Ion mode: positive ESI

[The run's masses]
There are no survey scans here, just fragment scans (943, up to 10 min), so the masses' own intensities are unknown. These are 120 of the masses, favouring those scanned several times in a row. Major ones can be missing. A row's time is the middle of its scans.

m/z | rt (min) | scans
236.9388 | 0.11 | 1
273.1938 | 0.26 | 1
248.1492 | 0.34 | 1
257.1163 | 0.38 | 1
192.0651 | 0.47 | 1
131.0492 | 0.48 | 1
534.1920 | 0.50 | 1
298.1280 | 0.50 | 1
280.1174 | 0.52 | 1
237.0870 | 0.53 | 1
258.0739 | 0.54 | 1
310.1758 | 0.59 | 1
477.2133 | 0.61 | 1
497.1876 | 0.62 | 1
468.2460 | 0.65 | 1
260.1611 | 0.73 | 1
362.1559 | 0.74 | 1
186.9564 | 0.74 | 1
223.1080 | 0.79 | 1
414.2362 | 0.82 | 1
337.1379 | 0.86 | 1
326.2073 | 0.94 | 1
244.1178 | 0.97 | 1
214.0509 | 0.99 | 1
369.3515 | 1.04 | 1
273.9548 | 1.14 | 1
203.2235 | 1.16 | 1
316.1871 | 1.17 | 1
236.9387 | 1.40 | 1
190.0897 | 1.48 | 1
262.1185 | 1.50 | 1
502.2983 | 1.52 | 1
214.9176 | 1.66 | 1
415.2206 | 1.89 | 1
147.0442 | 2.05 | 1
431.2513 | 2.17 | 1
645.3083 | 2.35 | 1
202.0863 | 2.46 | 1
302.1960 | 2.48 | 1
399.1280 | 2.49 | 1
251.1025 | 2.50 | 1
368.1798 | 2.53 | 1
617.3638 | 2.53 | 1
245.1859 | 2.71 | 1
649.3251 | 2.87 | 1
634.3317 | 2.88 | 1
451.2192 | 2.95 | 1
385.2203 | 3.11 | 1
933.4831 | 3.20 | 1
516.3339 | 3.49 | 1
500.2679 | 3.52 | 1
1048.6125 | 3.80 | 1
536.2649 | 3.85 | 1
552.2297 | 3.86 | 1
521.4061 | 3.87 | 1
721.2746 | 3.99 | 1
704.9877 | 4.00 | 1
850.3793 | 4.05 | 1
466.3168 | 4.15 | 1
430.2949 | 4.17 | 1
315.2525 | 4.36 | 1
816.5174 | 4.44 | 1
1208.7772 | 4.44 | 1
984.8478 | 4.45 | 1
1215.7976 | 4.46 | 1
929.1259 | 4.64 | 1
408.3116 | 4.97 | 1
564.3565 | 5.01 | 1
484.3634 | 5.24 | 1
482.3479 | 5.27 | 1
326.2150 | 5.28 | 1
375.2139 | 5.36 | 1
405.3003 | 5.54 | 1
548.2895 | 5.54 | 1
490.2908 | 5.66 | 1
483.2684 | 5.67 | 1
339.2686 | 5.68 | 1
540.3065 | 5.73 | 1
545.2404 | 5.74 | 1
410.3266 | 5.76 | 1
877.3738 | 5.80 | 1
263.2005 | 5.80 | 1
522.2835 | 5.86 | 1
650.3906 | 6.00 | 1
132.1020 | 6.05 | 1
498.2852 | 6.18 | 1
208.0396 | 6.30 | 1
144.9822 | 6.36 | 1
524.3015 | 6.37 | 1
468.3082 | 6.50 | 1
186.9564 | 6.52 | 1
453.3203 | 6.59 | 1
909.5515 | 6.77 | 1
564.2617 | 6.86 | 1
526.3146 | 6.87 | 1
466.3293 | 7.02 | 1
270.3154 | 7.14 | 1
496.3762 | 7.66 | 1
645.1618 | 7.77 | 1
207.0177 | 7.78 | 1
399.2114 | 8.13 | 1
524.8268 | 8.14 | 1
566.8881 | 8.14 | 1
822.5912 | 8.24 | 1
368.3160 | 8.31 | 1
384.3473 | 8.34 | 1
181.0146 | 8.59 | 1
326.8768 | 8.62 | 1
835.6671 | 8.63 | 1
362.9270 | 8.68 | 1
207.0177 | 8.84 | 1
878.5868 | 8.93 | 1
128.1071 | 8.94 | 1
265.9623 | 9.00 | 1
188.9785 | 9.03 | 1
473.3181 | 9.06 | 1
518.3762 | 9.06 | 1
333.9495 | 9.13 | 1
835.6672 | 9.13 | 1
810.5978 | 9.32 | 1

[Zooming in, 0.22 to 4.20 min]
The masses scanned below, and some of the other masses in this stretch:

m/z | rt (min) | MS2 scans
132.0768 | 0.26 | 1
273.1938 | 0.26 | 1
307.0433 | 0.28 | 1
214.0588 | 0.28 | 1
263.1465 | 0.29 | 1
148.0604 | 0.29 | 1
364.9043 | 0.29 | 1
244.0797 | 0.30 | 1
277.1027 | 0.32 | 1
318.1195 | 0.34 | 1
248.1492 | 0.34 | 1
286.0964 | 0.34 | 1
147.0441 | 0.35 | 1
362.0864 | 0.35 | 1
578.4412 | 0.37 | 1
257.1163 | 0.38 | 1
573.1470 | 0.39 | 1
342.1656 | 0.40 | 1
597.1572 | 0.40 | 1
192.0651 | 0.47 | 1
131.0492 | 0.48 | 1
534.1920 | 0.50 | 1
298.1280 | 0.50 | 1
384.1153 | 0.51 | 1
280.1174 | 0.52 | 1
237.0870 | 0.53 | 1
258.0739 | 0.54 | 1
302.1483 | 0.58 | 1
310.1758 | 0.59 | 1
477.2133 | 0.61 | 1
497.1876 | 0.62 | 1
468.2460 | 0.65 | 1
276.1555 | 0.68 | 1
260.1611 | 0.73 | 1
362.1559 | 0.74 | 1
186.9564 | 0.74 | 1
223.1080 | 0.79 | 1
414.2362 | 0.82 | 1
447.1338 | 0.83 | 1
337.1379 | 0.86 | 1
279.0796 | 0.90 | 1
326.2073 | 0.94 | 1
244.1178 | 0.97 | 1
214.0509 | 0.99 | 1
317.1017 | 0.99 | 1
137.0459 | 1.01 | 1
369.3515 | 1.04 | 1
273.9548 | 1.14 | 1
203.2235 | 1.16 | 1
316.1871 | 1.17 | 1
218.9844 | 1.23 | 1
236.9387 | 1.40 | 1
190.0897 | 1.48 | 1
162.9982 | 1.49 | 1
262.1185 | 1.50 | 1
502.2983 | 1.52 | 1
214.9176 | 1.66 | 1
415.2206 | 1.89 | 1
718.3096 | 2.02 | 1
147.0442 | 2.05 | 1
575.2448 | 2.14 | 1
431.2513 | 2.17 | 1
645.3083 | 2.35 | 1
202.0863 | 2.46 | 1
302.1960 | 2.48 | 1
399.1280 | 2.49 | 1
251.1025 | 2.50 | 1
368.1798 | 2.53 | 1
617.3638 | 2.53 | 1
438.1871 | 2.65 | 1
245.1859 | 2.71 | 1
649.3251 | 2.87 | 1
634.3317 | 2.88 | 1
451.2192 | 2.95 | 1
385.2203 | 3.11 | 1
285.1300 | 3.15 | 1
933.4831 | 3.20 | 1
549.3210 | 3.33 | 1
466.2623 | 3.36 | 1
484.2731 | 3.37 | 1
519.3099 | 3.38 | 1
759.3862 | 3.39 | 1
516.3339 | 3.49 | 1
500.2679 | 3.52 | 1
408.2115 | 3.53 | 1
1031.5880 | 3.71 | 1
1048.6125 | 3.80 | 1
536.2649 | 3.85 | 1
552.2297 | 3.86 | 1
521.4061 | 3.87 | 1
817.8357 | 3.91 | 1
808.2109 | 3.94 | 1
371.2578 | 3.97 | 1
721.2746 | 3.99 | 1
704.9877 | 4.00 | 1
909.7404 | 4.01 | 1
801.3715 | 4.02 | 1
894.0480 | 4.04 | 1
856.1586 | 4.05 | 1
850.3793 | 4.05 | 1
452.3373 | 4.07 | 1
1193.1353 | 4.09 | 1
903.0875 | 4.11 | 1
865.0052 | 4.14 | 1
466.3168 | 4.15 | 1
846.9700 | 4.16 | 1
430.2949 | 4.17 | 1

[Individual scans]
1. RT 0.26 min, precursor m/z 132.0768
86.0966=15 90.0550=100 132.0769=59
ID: Likely Creatine, CN(CC(=O)O)C(=N)N (C4H9N3O2, [M+H]+). (p = 0.89). Class: Carboxylic acids and derivatives.
Chance of each structure for C4H9N3O2 [M+H]+: 89% Creatine, CN(CC(=O)O)C(=N)N; 11% something else
Peak formulas, by exact mass: 132.0769 = precursor; 90.0550 = C3H8NO2+ loss of CH2N2

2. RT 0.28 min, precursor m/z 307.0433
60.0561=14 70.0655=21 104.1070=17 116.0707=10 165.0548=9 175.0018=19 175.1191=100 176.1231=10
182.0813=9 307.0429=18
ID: Neutral losses: C5H8O4 to 175.0018. Low-mass fragments fit 116.0707 C5H10NO2+, 104.1070 C5H14NO+, 70.0655 C4H8N+.

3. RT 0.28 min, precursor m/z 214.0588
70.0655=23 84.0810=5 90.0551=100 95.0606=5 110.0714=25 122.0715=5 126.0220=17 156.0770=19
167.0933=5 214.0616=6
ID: Ion formula probably C6H13KN3O3+. This scan alone may not settle the call. (p = 0.74).
Chance of each structure for C6H13N3O3 [M+K]+: 18% Citrulline, NC(=O)NCCCC(N)C(=O)O; 82% something else
Peak formulas, by exact mass: 214.0616 = precursor; 156.0770 = C6H10N3O2+; 122.0715 = C6H8N3+; 110.0714 = C5H8N3+; 95.0606 = C5H7N2+; 90.0551 = C3H8NO2+ loss of C3H5KN2O; 84.0810 = C5H10N+ loss of CH3KN2O3; 70.0655 = C4H8N+ loss of C2H5KN2O3

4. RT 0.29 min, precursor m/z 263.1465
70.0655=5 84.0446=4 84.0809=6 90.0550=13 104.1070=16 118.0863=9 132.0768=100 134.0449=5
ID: Elutes with scan 1, and the two masses fit one molecule, C4H9N3O2, as [M+H]+ there and [2M+H]+ here. Likely Creatine, CN(CC(=O)O)C(=N)N (C4H9N3O2, [2M+H]+). (p = 0.78). Class: Carboxylic acids and derivatives. This ion alone may not settle the call.
Peak formulas, by exact mass: 134.0449 = C4H8NO4+ loss of C4H11N5; 132.0768 = C4H10N3O2+ loss of C4H9N3O2; 118.0863 = C5H12NO2+ loss of C3H7N5O2; 104.1070 = C5H14NO+ loss of C3H5N5O3; 90.0550 = C3H8NO2+ loss of C5H11N5O2; 84.0809 = C5H10N+ loss of C3H9N5O4; 84.0446 = C4H6NO+ loss of C4H13N5O3; 70.0655 = C4H8N+ loss of C4H11N5O4

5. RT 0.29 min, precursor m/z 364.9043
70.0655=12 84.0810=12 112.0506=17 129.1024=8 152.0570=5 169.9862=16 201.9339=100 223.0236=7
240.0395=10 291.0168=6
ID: Likely inorganic or metal-containing ion. This scan alone may not settle the call. (p = 0.70)

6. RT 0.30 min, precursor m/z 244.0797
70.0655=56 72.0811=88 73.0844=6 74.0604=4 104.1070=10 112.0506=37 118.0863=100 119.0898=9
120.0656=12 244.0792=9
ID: Likely formula C8H15NO6 ([M+Na]+, ion C8H15NNaO6+). This scan alone may not settle the call. (p = 0.88).
Chance of each structure for C8H15NO6 [M+Na]+: 39% N-acetylglucosamine, CC(=O)NC1C(O)OC(CO)C(O)C1O; 6% N-Acetyl-D-Mannosamine, CC(=O)NC(C=O)C(O)C(O)C(O)CO; 6% CN(C=O)C1C(O)OC(CO)C(O)C1O; 49% something else
Peak formulas, by exact mass: 244.0792 = precursor; 120.0656 = C4H10NO3+ loss of C4H5NaO3; 118.0863 = C5H12NO2+ loss of C3H3NaO4; 104.1070 = C5H14NO+ loss of C3HNaO5; 74.0604 = C3H8NO+ loss of C5H7NaO5; 72.0811 = C4H10N+ loss of C4H5NaO6; 70.0655 = C4H8N+ loss of C4H7NaO6

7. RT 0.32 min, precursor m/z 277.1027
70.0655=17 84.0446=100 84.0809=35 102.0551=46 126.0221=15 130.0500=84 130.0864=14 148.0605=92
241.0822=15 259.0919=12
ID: Likely .gamma.-Glutamyl-L-glutamic Acid, NC(CCC(=O)NC(CCC(=O)O)C(=O)O)C(=O)O (C10H16N2O7, [M+H]+). (p = 0.78). Class: Carboxylic acids and derivatives.
Chance of each structure for C10H16N2O7 [M+H]+: 78% .gamma.-Glutamyl-L-glutamic Acid, NC(CCC(=O)NC(CCC(=O)O)C(=O)O)C(=O)O; 5% Glu-glu, NC(CCC(=O)O)C(=O)NC(CCC(=O)O)C(=O)O; 17% something else
Peak formulas, by exact mass: 259.0919 = C10H15N2O6+ loss of H2O; 241.0822 = C10H13N2O5+ loss of 2 H2O; 148.0605 = C5H10NO4+ (*NC(CCC(=O)O)C(=O)O); 130.0864 = C6H12NO2+ loss of C4H5NO5; 130.0500 = C5H8NO3+ (*C(=O)CCC(N)C(=O)O); 102.0551 = C4H8NO2+ (*CCC(N)C(=O)O); 84.0809 = C5H10N+ loss of C5H7NO7; 84.0446 = C4H6NO+ loss of C6H11NO6; 70.0655 = C4H8N+

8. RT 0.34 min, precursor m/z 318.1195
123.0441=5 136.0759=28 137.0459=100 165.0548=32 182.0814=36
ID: Candidate ion formulas, none certain: C14H24NO3S2+ 0.52; C14H16N5O4+ 0.48. The first would be C14H23NO3S2 as [M+H]+. Assuming C14H24NO3S2+: assigned ions: 182.0814 C9H12NO3+, 165.0548 C9H9O3+, 137.0459 C5H13S2+, 136.0759 C8H10NO+, 123.0441 C7H7O2+.

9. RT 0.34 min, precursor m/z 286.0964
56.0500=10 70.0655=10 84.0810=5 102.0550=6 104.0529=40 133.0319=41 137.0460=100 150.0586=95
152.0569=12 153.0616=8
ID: Candidate ion formulas, none certain: C10H16N5O3S+ 0.29. Low-mass fragments fit 137.0460 C5H5N4O+, 102.0550 C4H8NO2+, 84.0810 C5H10N+, 70.0655 C4H8N+, 56.0500 C3H6N+.

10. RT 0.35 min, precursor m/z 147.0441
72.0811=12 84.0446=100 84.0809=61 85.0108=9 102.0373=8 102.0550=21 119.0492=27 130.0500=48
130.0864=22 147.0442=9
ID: Neutral losses: CO to 119.0492. Low-mass fragments fit 84.0809 C5H10N+, 84.0446 C4H6NO+, 72.0811 C4H10N+.

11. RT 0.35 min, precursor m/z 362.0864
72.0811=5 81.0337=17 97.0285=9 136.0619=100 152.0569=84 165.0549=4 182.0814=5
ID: Likely formula C11H16N5O7P ([M+H]+, ion C11H17N5O7P+). (p = 0.93).
Peak formulas, by exact mass: 182.0814 = C9H12NO3+ loss of C2H5N4O4P; 152.0569 = C5H6N5O+; 136.0619 = C5H6N5+; 97.0285 = C5H5O2+; 81.0337 = C5H5O+; 72.0811 = C4H10N+

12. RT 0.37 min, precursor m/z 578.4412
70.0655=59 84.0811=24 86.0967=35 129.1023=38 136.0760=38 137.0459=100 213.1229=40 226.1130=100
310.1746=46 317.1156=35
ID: Low-mass fragments fit 137.0459 C5H5N4O+, 136.0760 C8H10NO+, 129.1023 C6H13N2O+, 86.0967 C5H12N+, 84.0811 C5H10N+, 70.0655 C4H8N+.

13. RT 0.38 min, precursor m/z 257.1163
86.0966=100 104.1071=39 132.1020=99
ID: Candidate ion formulas, none certain: C8H21N2O5S+ 0.75. The first would be C8H20N2O5S as [M+H]+. Assuming C8H21N2O5S+: fragment formulas: 132.1020 C6H14NO2+, 104.1071 C5H14NO+, 86.0966 C5H12N+.

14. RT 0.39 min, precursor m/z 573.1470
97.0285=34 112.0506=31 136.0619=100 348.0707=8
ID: Likely formula C19H25N8O11P ([M+H]+, ion C19H26N8O11P+). (p = 0.89). Class: Pyrimidine nucleotides. This scan alone may not settle the call.
Chance of each structure for C19H25N8O11P [M+H]+: 28% Nc1ccn(C2OC(COP(=O)(O)OC3C(CO)OC(n4cnc5c(N)ncnc54)C3O)C(O)C2O)c(=O)n1; 12% Nc1ccn(C2OC(CO)C(O)C2OP(=O)(O)OCC2OC(n3cnc4c(N)ncnc43)C(O)C2O)c(=O)n1; 10% CpA, Nc1ccn(C2OC(CO)C(OP(=O)(O)OCC3OC(n4cnc5c(N)ncnc54)C(O)C3O)C2O)c(=O)n1; 5% Nc1ccn(C2OC(COP(=O)(O)OC3C(O)C(CO)OC3n3cnc4c(N)ncnc43)C(O)C2O)c(=O)n1; 45% something else
Peak formulas, by exact mass: 136.0619 = C5H6N5+; 112.0506 = C4H6N3O+; 97.0285 = C5H5O2+

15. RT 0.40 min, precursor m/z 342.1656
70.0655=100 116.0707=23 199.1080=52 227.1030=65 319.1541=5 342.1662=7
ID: Likely Pro-Glu-Pro, O=C(O)CCC(NC(=O)C1CCCN1)C(=O)N1CCCC1C(=O)O or a close isomer (C15H23N3O6, [M+H]+). (p = 0.73).
Peak formulas, by exact mass: 342.1662 = precursor; 227.1030 = C10H15N2O4+ loss of C5H9NO2; 199.1080 = C9H15N2O3+ loss of C6H9NO3; 116.0707 = C5H10NO2+; 70.0655 = C4H8N+

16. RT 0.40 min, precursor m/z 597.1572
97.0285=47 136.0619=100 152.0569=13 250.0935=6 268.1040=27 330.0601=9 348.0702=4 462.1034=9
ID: [M+H]+ of C20H25N10O10P; a weak lead is Nc1ncnc2c1ncn2C1OC(COP(=O)(O)OC2C(CO)OC(n3cnc4c(N)ncnc43)C2O)C(O)C1O or something close to it. (p = 0.52). Class: Purine nucleotides.
Chance of each structure for C20H25N10O10P [M+H]+: 32% Nc1ncnc2c1ncn2C1OC(COP(=O)(O)OC2C(CO)OC(n3cnc4c(N)ncnc43)C2O)C(O)C1O; 10% Nc1ncnc2c1ncn2C1OC(COP(=O)(O)OC2C(O)C(CO)OC2n2cnc3c(N)ncnc32)C(O)C1O; 4% Nc1ncnc2c1ncn2C1OC(COP(=O)(O)OCC2OC(n3cnc4c(N)ncnc43)C(O)C2O)C(O)C1O; 4% COC1OC(n2cnc3c(N)ncnc32)C(O)C1OP(=O)(O)OCC1OC(n2cnc3c(N)ncnc32)C(O)C1O; 50% something else
Peak formulas, by exact mass: 152.0569 = C5H6N5O+; 136.0619 = C5H6N5+; 97.0285 = C5H5O2+

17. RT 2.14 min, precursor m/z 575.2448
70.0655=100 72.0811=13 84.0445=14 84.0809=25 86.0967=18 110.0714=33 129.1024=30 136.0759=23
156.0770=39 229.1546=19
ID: Likely formula C26H34N6O9 ([M+H]+, ion C26H35N6O9+). (p = 0.95). Class: Polypeptides.
Chance of each structure for C26H34N6O9 [M+H]+: 11% CC(=O)NC(C(=O)NC(CC(=O)O)C(=O)NC(Cc1ccc(O)cc1)C(=O)NC(Cc1cnc[nH]1)C(=O)O)C(C)C (in silico); 89% something else
Peak formulas, by exact mass: 229.1546 = C11H21N2O3+; 156.0770 = C6H10N3O2+; 136.0759 = C8H10NO+; 129.1024 = C6H13N2O+; 110.0714 = C5H8N3+; 86.0967 = C5H12N+; 84.0809 = C5H10N+; 84.0445 = C4H6NO+; 72.0811 = C4H10N+; 70.0655 = C4H8N+

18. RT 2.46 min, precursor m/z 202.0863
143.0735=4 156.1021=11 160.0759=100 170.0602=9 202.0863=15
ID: Composition C12H12NO2+; not identified further. (p = 1.00). Class: Indoles and derivatives.
Peak formulas, by exact mass: 202.0863 = precursor; 170.0602 = C11H8NO+ loss of CH4O; 160.0759 = C10H10NO+ loss of C2H2O

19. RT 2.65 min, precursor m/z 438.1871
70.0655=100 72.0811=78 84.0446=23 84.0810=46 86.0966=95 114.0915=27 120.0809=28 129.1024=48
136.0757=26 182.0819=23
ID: Likely formula C20H27N3O8 ([M+H]+, ion C20H28N3O8+). (p = 0.95).
Chance of each structure for C20H27N3O8 [M+H]+: 21% CC(=O)NC(C(=O)NC(CC(=O)O)C(=O)NC(Cc1ccc(O)cc1)C(=O)O)C(C)C (in silico); 79% something else
Peak formulas, by exact mass: 182.0819 = C9H12NO3+; 136.0757 = C8H10NO+; 129.1024 = C6H13N2O+; 120.0809 = C8H10N+; 114.0915 = C6H12NO+; 86.0966 = C5H12N+; 84.0810 = C5H10N+; 84.0446 = C4H6NO+; 72.0811 = C4H10N+; 70.0655 = C4H8N+

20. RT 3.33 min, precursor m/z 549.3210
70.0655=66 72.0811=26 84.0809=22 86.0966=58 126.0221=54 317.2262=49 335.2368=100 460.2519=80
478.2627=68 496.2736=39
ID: Composition C26H49N2O8S+; not identified further. This ion alone may not settle the call. (p = 0.94).
Peak formulas, by exact mass: 496.2736 = C26H42NO6S+ loss of 2 H2O + NH3; 478.2627 = C26H40NO5S+; 460.2519 = C26H38NO4S+; 317.2262 = C16H33N2O2S+; 126.0221 = C2H8NO3S+; 86.0966 = C5H12N+; 84.0809 = C5H10N+; 72.0811 = C4H10N+; 70.0655 = C4H8N+

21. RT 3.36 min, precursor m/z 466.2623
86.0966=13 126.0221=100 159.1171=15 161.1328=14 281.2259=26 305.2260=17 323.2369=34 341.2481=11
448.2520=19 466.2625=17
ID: Level 3: related to the [M+H-2H2O]+ ion of taurohyocholic acid, CC(CCC(=O)NCCS(=O)(=O)O)C1CCC2C3C(O)C(O)C4CC(O)CCC4(C)C3CCC12C, with -CH2 (-14.0157 Da). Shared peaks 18, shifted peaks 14. Ion formula C25H40NO5S+. Treat the relationship as a lead only.
Peak formulas, by exact mass: 466.2625 = precursor; 448.2520 = C25H38NO4S+ loss of H2O; 341.2481 = C23H33O2+ loss of C2H7NO3S; 323.2369 = C23H31O+; 305.2260 = C23H29+; 161.1328 = C12H17+; 159.1171 = C12H15+; 126.0221 = C2H8NO3S+

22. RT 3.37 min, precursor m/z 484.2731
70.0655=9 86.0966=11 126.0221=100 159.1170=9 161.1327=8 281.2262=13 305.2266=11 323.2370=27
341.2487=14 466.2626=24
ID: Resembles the [M+H-H2O]+ spectrum of taurohyocholic acid (CC(CCC(=O)NCCS(=O)(=O)O)C1CCC2C3C(O)C(O)C4CC(O)CCC4(C)C3CCC12C, m/z 498.2884); the precursor differs by -CH2. 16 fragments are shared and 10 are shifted. That gives C25H42NO6S+. The scaffold is a hypothesis.
Peak formulas, by exact mass: 466.2626 = C25H40NO5S+ loss of H2O; 341.2487 = C23H33O2+; 323.2370 = C23H31O+; 305.2266 = C23H29+; 161.1327 = C12H17+; 159.1170 = C12H15+; 126.0221 = C2H8NO3S+

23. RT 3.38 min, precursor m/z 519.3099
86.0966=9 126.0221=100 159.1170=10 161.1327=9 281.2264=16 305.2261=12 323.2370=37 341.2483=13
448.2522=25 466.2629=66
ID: Likely formula C25H43NO7S ([M+NH4]+, ion C25H47N2O7S+). (p = 0.95). Class: Steroids and steroid derivatives.
Chance of each structure for C25H43NO7S [M+NH4]+: 16% CC(CC(=O)NCCS(=O)(=O)O)C1CCC2C3C(O)CC4CC(O)CCC4(C)C3CC(O)C12C; 12% CC(CC(=O)NCCS(=O)(=O)O)C1CCC2C3C(O)C(O)C4CC(O)CCC4(C)C3CCC12C (in silico); 4% CC12CCC(O)CC1CC(O)C1C2CC(O)C2(C)C(CCCC(=O)NCCS(=O)(=O)O)CCC12; 68% something else
Peak formulas, by exact mass: 466.2629 = C25H40NO5S+ loss of 2 H2O + NH3; 448.2522 = C25H38NO4S+; 341.2483 = C23H33O2+; 281.2264 = C21H29+; 161.1327 = C12H17+; 159.1170 = C12H15+; 126.0221 = C2H8NO3S+; 86.0966 = C5H12N+

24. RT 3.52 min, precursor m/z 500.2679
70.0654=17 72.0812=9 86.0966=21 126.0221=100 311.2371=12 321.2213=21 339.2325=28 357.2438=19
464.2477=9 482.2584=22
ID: Likely formula C25H41NO7S ([M+H]+, ion C25H42NO7S+). (p = 0.73). Class: Steroids and steroid derivatives.
Chance of each structure for C25H41NO7S [M+H]+: 13% CC(CC(=O)NCCS(=O)(=O)O)C1CCC2C3C(O)C(O)C4CC(=O)CCC4(C)C3CCC12C (in silico); 3% CC(CC(=O)NCCS(=O)(=O)O)C1CCC2C3CC(=O)C4(O)CC(O)CCC4(C)C3CCC12C (in silico); 84% something else
Peak formulas, by exact mass: 482.2584 = C25H40NO6S+ loss of H2O; 464.2477 = C25H38NO5S+ loss of 2 H2O; 357.2438 = C23H33O3+; 339.2325 = C23H31O2+; 321.2213 = C23H29O+; 311.2371 = C22H31O+; 126.0221 = C2H8NO3S+; 86.0966 = C5H12N+; 72.0812 = C4H10N+; 70.0654 = C4H8N+

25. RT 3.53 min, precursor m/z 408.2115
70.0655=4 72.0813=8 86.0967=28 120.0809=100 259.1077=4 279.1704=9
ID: Likely formula C20H29N3O6 ([M+H]+, ion C20H30N3O6+). (p = 0.98). Class: Carboxylic acids and derivatives.
Peak formulas, by exact mass: 279.1704 = C15H23N2O3+ loss of C5H7NO3; 259.1077 = C14H15N2O3+ loss of C6H15NO3; 120.0809 = C8H10N+; 86.0967 = C5H12N+; 72.0813 = C4H10N+; 70.0655 = C4H8N+

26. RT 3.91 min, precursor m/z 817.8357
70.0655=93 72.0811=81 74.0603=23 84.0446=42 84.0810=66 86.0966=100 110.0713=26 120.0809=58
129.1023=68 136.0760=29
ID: Low-mass fragments fit 136.0760 C8H10NO+, 129.1023 C6H13N2O+, 120.0809 C8H10N+, 110.0713 C5H8N3+, 86.0966 C5H12N+, 84.0810 C5H10N+, 84.0446 C4H6NO+, 74.0603 C3H8NO+, 72.0811 C4H10N+, 70.0655 C4H8N+.

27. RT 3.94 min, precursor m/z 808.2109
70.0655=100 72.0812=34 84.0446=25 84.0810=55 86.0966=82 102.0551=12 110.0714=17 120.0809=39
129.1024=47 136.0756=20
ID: Low-mass fragments fit 129.1024 C6H13N2O+, 120.0809 C8H10N+, 110.0714 C5H8N3+, 102.0551 C4H8NO2+, 86.0966 C5H12N+, 84.0810 C5H10N+, 84.0446 C4H6NO+, 72.0812 C4H10N+, 70.0655 C4H8N+.

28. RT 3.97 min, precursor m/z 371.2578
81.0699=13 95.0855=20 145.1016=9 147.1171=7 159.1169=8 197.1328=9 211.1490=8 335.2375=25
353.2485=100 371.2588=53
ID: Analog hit: 12-Ketolithocholic acid | CC(CCC(=O)O)C1CCC2C3CCC4CC(O)CCC4(C)C3CC(=O)C12C | [M+H-H2O]+ | delta -2.0157 | -H2. 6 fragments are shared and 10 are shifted. That gives C24H35O3+. The link is tentative.
Peak formulas, by exact mass: 371.2588 = precursor; 353.2485 = C24H33O2+ loss of H2O; 335.2375 = C24H31O+ loss of 2 H2O; 211.1490 = C16H19+ loss of C8H16O3; 197.1328 = C15H17+ loss of C9H18O3; 159.1169 = C12H15+; 147.1171 = C11H15+; 145.1016 = C11H13+; 95.0855 = C7H11+; 81.0699 = C6H9+

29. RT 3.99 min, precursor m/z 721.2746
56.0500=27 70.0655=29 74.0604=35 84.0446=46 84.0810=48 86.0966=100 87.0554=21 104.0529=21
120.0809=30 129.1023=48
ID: Low-mass fragments fit 129.1023 C6H13N2O+, 120.0809 C8H10N+, 87.0554 C3H7N2O+, 86.0966 C5H12N+, 84.0810 C5H10N+, 84.0446 C4H6NO+, 74.0604 C3H8NO+, 70.0655 C4H8N+, 56.0500 C3H6N+.

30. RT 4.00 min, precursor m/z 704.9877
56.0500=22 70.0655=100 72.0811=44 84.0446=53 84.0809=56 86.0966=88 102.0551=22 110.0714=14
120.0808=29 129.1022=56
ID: Low-mass fragments fit 120.0808 C8H10N+, 110.0714 C5H8N3+, 102.0551 C4H8NO2+, 86.0966 C5H12N+, 84.0809 C5H10N+, 84.0446 C4H6NO+, 72.0811 C4H10N+, 70.0655 C4H8N+, 56.0500 C3H6N+.

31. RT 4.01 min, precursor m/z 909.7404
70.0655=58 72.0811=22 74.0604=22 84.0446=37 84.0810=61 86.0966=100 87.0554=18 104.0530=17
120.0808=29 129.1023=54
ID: Low-mass fragments fit 129.1023 C6H13N2O+, 120.0808 C8H10N+, 87.0554 C3H7N2O+, 86.0966 C5H12N+, 84.0810 C5H10N+, 84.0446 C4H6NO+, 74.0604 C3H8NO+, 72.0811 C4H10N+, 70.0655 C4H8N+.

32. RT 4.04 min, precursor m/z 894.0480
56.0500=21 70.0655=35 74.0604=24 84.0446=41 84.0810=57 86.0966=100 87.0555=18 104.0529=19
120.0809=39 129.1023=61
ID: Low-mass fragments fit 129.1023 C6H13N2O+, 120.0809 C8H10N+, 87.0555 C3H7N2O+, 86.0966 C5H12N+, 84.0810 C5H10N+, 84.0446 C4H6NO+, 74.0604 C3H8NO+, 70.0655 C4H8N+, 56.0500 C3H6N+.

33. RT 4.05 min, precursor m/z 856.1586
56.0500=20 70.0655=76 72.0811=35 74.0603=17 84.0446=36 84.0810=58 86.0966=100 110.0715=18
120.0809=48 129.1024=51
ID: Low-mass fragments fit 129.1024 C6H13N2O+, 120.0809 C8H10N+, 110.0715 C5H8N3+, 86.0966 C5H12N+, 84.0810 C5H10N+, 84.0446 C4H6NO+, 74.0603 C3H8NO+, 72.0811 C4H10N+, 70.0655 C4H8N+, 56.0500 C3H6N+.

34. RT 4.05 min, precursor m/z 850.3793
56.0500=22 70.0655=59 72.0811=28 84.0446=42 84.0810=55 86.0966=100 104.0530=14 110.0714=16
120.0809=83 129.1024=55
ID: Low-mass fragments fit 129.1024 C6H13N2O+, 120.0809 C8H10N+, 110.0714 C5H8N3+, 86.0966 C5H12N+, 84.0810 C5H10N+, 84.0446 C4H6NO+, 72.0811 C4H10N+, 70.0655 C4H8N+, 56.0500 C3H6N+.

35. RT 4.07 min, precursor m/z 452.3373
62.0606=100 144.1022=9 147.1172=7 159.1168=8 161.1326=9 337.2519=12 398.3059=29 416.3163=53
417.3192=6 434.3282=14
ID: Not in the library, but it fragments like Ala-aMCA (CC(NC(=O)CCC(C)C1CCC2C3C(O)C(O)C4CC(O)CCC4(C)C3CCC12C)C(=O)O) offset by -27.9949 = -CO. (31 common, 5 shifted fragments) Formula C26H45NO5, [M+H]+. The link is tentative.
Peak formulas, by exact mass: 434.3282 = C26H44NO4+ loss of H2O; 416.3163 = C26H42NO3+ loss of 2 H2O; 398.3059 = C26H40NO2+ loss of 3 H2O; 337.2519 = C24H33O+; 161.1326 = C12H17+; 159.1168 = C12H15+; 147.1172 = C11H15+; 144.1022 = C7H14NO2+; 62.0606 = C2H8NO+

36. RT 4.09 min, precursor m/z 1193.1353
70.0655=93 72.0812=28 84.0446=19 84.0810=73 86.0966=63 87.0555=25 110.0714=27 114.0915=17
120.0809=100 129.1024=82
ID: Low-mass fragments fit 129.1024 C6H13N2O+, 120.0809 C8H10N+, 114.0915 C6H12NO+, 110.0714 C5H8N3+, 87.0555 C3H7N2O+, 86.0966 C5H12N+, 84.0810 C5H10N+, 84.0446 C4H6NO+, 72.0812 C4H10N+, 70.0655 C4H8N+.

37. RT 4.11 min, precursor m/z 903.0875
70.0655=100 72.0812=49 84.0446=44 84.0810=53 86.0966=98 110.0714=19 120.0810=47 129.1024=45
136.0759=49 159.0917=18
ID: Low-mass fragments fit 159.0917 C10H11N2+, 136.0759 C8H10NO+, 129.1024 C6H13N2O+, 120.0810 C8H10N+, 110.0714 C5H8N3+, 86.0966 C5H12N+, 84.0810 C5H10N+, 84.0446 C4H6NO+, 72.0812 C4H10N+, 70.0655 C4H8N+.

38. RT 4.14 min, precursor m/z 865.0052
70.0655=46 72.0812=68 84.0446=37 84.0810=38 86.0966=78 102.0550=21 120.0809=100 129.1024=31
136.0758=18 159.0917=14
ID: Low-mass fragments fit 159.0917 C10H11N2+, 136.0758 C8H10NO+, 129.1024 C6H13N2O+, 120.0809 C8H10N+, 102.0550 C4H8NO2+, 86.0966 C5H12N+, 84.0810 C5H10N+, 84.0446 C4H6NO+, 72.0812 C4H10N+, 70.0655 C4H8N+.

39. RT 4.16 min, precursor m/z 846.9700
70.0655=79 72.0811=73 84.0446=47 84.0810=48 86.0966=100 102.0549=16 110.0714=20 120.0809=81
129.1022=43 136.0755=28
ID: Low-mass fragments fit 120.0809 C8H10N+, 110.0714 C5H8N3+, 102.0549 C4H8NO2+, 86.0966 C5H12N+, 84.0810 C5H10N+, 84.0446 C4H6NO+, 72.0811 C4H10N+, 70.0655 C4H8N+.

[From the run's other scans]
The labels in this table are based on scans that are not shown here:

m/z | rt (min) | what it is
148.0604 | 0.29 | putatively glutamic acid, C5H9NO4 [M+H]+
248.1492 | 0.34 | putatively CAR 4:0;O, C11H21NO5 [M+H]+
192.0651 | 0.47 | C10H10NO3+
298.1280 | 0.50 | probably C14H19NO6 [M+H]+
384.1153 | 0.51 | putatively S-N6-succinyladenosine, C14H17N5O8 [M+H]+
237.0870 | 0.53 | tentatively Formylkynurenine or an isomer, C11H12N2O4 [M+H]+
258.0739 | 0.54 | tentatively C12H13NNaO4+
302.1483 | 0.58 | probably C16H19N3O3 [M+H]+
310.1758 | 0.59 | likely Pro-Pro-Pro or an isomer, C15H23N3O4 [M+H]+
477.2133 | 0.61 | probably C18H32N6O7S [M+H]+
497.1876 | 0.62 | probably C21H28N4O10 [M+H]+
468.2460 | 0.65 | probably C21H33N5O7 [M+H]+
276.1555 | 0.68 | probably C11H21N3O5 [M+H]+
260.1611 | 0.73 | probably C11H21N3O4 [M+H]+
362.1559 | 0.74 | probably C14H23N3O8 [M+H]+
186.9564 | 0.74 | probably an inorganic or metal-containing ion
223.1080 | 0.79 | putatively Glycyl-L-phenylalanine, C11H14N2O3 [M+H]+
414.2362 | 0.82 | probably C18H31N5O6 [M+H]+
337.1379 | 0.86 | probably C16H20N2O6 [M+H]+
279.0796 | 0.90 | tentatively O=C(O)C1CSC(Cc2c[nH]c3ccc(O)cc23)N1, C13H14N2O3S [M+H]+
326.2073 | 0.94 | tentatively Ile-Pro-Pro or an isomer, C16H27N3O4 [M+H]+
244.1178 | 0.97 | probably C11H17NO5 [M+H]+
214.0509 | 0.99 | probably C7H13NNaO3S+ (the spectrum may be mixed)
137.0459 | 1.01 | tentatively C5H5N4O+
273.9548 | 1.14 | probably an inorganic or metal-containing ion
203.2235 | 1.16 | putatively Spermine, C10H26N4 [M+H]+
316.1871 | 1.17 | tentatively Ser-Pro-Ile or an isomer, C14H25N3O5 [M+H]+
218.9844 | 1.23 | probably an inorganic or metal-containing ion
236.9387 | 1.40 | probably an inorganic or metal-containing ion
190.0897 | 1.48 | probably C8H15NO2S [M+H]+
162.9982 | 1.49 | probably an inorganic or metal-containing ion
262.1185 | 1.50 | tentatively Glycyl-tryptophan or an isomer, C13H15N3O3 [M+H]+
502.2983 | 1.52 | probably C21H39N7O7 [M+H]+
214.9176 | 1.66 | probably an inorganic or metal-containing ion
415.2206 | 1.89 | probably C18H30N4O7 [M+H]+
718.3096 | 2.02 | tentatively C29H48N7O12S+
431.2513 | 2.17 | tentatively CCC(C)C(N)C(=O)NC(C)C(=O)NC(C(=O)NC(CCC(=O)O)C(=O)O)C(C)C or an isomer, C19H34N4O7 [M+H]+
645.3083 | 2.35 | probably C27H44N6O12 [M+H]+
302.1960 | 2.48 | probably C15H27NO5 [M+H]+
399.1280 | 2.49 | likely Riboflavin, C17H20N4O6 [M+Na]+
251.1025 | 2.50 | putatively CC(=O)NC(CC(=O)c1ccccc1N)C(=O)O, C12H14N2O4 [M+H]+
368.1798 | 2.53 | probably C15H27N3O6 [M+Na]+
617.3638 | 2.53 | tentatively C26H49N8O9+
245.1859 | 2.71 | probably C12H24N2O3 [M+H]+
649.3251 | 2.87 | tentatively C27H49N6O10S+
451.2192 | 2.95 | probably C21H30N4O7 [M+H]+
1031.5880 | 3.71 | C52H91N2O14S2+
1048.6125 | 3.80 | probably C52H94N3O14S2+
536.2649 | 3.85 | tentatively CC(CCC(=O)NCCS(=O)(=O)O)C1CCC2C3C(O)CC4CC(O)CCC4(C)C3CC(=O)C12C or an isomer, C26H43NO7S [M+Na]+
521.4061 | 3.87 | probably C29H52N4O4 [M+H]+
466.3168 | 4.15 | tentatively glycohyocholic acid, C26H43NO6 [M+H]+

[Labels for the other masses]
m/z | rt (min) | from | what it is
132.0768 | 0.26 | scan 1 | likely Creatine, C4H9N3O2 [M+H]+
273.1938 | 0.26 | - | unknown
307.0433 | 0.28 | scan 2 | unknown
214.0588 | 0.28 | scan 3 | tentatively C6H13KN3O3+
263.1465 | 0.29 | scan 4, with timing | probably [2M+H]+ of the molecule that gives 132.0768 (likely Creatine)
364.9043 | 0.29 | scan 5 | probably an inorganic or metal-containing ion
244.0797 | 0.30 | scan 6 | probably C8H15NO6 [M+Na]+
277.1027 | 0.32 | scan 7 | likely .gamma.-Glutamyl-L-glutamic Acid, C10H16N2O7 [M+H]+
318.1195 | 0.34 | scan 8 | unknown
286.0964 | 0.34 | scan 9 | unknown
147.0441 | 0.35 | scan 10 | unknown
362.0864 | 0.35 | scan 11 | probably C11H16N5O7P [M+H]+
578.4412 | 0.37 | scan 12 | unknown
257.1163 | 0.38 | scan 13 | unknown
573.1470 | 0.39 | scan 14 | probably C19H25N8O11P [M+H]+
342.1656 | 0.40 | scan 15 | likely Pro-Glu-Pro or an isomer, C15H23N3O6 [M+H]+
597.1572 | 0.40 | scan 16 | tentatively Nc1ncnc2c1ncn2C1OC(COP(=O)(O)OC2C(CO)OC(n3cnc4c(N)ncnc43)C2O)C(O)C1O or an isomer, C20H25N10O10P [M+H]+
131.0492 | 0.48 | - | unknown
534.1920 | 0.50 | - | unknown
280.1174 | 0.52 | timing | probably [M+H-H2O]+ of the molecule that gives 298.1280 (C14H19NO6)
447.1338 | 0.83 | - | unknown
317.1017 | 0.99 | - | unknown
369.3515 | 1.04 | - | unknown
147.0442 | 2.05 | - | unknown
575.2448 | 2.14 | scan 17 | probably C26H34N6O9 [M+H]+
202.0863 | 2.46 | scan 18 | C12H12NO2+
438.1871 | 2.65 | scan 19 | probably C20H27N3O8 [M+H]+
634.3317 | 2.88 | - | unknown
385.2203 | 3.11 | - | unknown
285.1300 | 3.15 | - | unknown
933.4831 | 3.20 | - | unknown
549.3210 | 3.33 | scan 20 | probably C26H49N2O8S+
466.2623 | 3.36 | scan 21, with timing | probably [M+H-2H2O]+ of the molecule that gives 519.3099 (C25H43NO7S)
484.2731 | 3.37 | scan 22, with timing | probably [M+H-H2O]+ of the molecule that gives 519.3099 (C25H43NO7S)
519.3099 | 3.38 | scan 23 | probably C25H43NO7S [M+NH4]+
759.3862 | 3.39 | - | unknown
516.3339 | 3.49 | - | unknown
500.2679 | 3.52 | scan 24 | probably C25H41NO7S [M+H]+
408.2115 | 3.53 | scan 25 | probably C20H29N3O6 [M+H]+
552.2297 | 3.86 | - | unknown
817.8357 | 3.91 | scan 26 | unknown
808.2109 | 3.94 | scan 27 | unknown
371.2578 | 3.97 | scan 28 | C24H35O3+
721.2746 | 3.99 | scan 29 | unknown
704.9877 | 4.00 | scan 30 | unknown
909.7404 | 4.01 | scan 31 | unknown
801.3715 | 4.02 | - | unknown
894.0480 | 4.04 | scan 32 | unknown
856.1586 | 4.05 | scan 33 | unknown
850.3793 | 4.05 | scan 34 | unknown
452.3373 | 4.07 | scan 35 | probably C26H45NO5 [M+H]+
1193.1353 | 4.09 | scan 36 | unknown
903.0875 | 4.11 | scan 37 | unknown
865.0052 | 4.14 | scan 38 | unknown
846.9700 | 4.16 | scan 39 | unknown
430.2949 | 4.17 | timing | probably [M+H-2H2O]+ of the molecule that gives 466.3168 (tentatively glycohyocholic acid)

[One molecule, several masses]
- At 0.26 min, 2 masses probably come from one molecule, likely Creatine (C4H9N3O2): 132.0768 [M+H]+ and 263.1465 [2M+H]+.
- At 0.50 min, 2 masses probably come from one molecule, C14H19NO6: 298.1280 [M+H]+ and 280.1174 [M+H-H2O]+.
- At 3.38 min, 3 masses probably come from one molecule, C25H43NO7S: 519.3099 [M+NH4]+, 484.2731 [M+H-H2O]+ and 466.2623 [M+H-2H2O]+.
- At 4.15 min, 2 masses probably come from one molecule, tentatively glycohyocholic acid (C26H43NO6): 466.3168 [M+H]+ and 430.2949 [M+H-2H2O]+.